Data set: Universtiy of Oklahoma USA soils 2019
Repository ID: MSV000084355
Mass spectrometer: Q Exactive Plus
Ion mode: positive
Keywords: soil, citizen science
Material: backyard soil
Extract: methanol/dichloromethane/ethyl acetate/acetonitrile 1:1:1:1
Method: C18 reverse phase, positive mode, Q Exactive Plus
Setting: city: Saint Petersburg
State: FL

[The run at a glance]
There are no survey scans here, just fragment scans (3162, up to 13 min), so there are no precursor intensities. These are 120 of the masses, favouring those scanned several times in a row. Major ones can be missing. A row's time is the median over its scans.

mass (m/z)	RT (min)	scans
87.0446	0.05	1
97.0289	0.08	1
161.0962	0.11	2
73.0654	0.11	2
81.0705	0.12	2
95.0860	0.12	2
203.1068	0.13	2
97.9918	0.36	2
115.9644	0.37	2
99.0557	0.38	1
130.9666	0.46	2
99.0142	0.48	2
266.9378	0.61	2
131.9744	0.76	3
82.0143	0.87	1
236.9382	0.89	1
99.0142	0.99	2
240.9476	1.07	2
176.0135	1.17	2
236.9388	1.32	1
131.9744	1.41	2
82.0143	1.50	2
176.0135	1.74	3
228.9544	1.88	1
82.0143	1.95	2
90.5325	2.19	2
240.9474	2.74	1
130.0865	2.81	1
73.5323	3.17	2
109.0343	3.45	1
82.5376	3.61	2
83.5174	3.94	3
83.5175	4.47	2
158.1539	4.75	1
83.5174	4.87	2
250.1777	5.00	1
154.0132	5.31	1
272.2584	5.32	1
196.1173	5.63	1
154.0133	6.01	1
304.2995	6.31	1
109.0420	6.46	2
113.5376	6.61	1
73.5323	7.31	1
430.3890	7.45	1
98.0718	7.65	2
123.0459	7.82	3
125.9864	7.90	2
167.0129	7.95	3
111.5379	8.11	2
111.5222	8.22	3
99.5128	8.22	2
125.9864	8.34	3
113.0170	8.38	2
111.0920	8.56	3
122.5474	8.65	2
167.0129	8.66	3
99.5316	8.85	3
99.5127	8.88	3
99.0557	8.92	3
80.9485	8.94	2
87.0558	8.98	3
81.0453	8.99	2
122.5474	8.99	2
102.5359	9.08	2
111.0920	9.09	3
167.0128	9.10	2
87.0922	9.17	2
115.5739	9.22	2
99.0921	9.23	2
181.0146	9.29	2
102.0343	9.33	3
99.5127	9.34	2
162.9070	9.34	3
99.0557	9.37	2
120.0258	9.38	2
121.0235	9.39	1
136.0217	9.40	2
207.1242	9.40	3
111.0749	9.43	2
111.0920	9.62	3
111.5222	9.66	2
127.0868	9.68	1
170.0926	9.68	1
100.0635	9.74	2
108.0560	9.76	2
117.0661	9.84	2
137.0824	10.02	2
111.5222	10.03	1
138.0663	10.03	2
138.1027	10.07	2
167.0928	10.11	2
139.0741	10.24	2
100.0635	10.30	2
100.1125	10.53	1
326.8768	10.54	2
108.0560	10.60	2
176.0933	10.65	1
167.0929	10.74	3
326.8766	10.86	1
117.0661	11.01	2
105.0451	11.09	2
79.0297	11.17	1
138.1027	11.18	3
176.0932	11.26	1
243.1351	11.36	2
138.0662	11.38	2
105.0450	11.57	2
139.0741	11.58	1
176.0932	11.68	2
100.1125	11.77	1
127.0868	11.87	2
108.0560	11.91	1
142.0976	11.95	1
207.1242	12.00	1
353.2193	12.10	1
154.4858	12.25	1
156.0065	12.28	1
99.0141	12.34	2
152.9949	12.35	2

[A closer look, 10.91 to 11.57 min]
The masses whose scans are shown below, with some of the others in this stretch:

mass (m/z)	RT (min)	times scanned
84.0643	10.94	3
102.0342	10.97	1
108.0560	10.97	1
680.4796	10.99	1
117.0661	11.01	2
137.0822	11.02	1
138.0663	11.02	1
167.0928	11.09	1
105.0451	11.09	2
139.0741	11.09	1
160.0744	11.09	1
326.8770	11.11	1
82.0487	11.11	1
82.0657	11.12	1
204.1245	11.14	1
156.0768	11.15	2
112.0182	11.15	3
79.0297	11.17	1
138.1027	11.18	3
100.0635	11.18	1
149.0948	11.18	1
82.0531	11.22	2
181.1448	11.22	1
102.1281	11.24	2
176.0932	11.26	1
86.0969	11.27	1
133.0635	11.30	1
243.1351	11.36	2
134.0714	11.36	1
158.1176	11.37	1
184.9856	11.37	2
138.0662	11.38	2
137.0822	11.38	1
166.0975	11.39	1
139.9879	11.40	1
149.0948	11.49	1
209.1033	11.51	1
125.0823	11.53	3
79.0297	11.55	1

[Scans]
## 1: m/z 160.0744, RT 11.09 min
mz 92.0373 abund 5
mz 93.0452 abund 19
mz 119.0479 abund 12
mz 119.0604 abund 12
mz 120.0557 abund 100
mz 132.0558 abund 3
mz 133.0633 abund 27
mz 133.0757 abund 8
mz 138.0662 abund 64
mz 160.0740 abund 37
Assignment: Mass differences fit HCN to 133.0633. Low-mass fragments fit 120.0557 C6H6N3+, 119.0604 C7H7N2+, 93.0452 C5H5N2+.

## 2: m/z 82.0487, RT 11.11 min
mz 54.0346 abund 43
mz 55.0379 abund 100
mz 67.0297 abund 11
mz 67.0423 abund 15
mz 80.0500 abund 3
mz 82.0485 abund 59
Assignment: Mass differences fit HCN to 55.0379.

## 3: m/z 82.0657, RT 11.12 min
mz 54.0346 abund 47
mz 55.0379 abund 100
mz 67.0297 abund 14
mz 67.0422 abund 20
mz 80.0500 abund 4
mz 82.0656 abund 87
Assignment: Ion C5H8N+, likely [M+H]+ of C5H7N; structure open.

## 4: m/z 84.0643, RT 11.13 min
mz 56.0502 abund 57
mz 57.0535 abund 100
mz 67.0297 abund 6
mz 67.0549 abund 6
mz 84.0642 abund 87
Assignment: Mass differences fit HCN to 57.0535.

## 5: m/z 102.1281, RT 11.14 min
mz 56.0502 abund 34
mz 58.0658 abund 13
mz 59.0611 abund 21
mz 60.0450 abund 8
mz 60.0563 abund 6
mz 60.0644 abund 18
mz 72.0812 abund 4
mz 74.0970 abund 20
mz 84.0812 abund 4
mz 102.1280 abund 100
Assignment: Composition C6H16N+; not identified further.

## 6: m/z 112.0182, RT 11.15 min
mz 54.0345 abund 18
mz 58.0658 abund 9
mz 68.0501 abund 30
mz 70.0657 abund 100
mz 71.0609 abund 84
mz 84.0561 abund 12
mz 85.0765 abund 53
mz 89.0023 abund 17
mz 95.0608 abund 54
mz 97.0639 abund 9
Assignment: Unassigned.

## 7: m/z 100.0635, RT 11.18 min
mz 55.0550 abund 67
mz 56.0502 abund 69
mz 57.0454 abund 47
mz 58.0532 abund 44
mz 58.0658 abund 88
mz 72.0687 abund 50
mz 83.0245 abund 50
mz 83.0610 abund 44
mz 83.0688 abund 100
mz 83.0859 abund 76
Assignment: Mass differences fit CO to 72.0687, C2H2O to 58.0532. Low-mass fragments fit 83.0610 C4H7N2+, 58.0658 C3H8N+, 57.0454 C2H5N2+, 56.0502 C3H6N+, 55.0550 C4H7+.

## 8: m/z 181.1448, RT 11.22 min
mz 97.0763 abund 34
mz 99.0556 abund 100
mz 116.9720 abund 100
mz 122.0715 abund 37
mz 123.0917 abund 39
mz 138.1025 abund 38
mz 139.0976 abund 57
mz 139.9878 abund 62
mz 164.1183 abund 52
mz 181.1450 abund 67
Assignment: Best ion formula, uncertain: C9H17N4+.
Annotated peaks: 181.1450 precursor; 164.1183 C9H14N3+; 139.0976 C6H11N4+; 138.1025 C7H12N3+; 123.0917 C7H11N2+; 122.0715 C6H8N3+; 97.0763 C5H9N2+

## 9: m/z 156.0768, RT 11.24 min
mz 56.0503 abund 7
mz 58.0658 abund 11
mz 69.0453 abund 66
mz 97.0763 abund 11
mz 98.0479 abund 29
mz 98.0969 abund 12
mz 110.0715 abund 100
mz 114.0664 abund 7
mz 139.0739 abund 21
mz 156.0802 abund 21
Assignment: Ion C6H10N3O2+, likely [M+H]+ of C6H9N3O2; structure open.
Annotated peaks: 139.0739 C6H9N3O+•; 114.0664 C4H8N3O+; 110.0715 C5H8N3+; 97.0763 C5H9N2+; 69.0453 C3H5N2+; 58.0658 C3H8N+; 56.0503 C3H6N+
Chance of each structure for C6H9N3O2 [M+H]+: histidine, NC(Cc1c[nH]cn1)C(=O)O 0.13; 3-(1-Pyrazolyl)-alanine, NC(Cn1cccn1)C(=O)O 0.07; 2-(pyrazol-1-ylamino)propanoic acid, CC(Nn1cccn1)C(=O)O 0.07; something else 0.73

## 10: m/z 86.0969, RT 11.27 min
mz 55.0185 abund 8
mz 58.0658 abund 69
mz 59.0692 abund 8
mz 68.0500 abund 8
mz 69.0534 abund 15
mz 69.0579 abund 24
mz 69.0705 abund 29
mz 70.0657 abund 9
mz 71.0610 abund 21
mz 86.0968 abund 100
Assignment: Ion C5H12N+, likely [M+H]+ of C5H11N; structure open.
Annotated peaks: 86.0968 precursor; 70.0657 C4H8N+; 69.0705 C5H9+; 58.0658 C3H8N+
Chance of each structure for C5H11N [M+H]+: pentan-3-imine, CCC(=N)CC 0.06; pentan-2-imine, CCCC(C)=N 0.04; something else 0.90

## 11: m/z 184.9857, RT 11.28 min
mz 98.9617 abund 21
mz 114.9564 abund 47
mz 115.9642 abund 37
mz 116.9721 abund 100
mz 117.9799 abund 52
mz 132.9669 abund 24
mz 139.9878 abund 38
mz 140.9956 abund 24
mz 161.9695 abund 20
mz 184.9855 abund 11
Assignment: Likely inorganic or metal-containing ion.

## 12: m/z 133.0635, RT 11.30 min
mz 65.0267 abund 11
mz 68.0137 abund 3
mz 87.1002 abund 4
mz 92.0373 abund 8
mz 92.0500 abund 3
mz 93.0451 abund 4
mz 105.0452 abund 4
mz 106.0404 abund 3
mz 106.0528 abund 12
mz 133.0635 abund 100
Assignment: Mass differences fit HCN to 106.0528. Low-mass fragments fit 106.0404 C5H4N3+, 105.0452 C6H5N2+, 93.0451 C5H5N2+, 92.0500 C6H6N+.

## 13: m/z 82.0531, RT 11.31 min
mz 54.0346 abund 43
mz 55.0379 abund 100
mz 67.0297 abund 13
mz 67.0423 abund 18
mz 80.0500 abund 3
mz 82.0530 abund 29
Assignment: Low-mass fragments fit 67.0297 C3H3N2+, 54.0346 C3H4N+.

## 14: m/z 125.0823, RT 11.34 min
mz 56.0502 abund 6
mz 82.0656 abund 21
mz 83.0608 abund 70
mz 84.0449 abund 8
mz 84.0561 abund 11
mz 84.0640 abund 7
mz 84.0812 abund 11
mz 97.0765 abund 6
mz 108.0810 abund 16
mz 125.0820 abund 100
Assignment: Candidate ion formulas, none certain: C5H9N4+, score 0.50. Low-mass fragments fit 108.0810 C7H10N+, 97.0765 C5H9N2+, 84.0812 C5H10N+, 84.0561 C3H6N3+, 84.0449 C4H6NO+, 83.0608 C4H7N2+, 82.0656 C5H8N+, 56.0502 C3H6N+. Often a marker: 84.0812 (lysine or pipecolate immonium); isomers are possible.

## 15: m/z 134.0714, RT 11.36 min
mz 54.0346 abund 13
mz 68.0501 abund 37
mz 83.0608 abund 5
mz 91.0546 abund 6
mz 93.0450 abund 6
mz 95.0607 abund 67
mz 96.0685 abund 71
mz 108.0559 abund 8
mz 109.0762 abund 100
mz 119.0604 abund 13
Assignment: Composition C7H8N3+; not identified further.

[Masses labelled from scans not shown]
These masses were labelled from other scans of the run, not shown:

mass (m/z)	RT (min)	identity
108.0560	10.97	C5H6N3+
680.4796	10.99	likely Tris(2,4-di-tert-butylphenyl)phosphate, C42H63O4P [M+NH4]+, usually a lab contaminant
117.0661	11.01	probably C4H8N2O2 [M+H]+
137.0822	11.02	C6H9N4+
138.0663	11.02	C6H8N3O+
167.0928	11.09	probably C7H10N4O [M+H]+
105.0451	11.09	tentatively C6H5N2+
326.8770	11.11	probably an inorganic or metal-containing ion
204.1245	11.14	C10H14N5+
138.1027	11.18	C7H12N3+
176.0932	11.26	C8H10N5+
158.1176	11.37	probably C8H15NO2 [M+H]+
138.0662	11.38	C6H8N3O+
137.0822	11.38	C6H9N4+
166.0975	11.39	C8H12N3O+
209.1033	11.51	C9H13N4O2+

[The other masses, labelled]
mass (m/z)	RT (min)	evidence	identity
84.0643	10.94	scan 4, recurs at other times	no label (perhaps background, or a peak's tail)
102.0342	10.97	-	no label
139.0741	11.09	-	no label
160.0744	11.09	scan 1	no label
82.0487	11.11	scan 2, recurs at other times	no label (perhaps background, or a peak's tail)
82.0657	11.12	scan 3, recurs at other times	probably C5H7N [M+H]+ (perhaps background, or a peak's tail)
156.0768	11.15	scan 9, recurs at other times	probably C6H9N3O2 [M+H]+ (perhaps background, or a peak's tail)
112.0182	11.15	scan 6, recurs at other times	no label (perhaps background, or a peak's tail)
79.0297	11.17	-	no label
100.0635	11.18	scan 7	no label
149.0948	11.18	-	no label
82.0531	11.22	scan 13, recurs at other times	no label (perhaps background, or a peak's tail)
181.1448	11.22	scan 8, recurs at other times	tentatively C9H17N4+ (perhaps background, or a peak's tail)
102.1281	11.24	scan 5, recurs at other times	probably C6H16N+ (perhaps background, or a peak's tail)
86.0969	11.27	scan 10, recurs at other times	probably C5H11N [M+H]+ (perhaps background, or a peak's tail)
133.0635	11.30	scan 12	no label
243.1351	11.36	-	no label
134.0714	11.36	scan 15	probably C7H8N3+
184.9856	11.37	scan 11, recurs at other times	probably an inorganic or metal-containing ion (perhaps background, or a peak's tail)
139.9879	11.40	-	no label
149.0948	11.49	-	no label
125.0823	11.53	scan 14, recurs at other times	no label (perhaps background, or a peak's tail)
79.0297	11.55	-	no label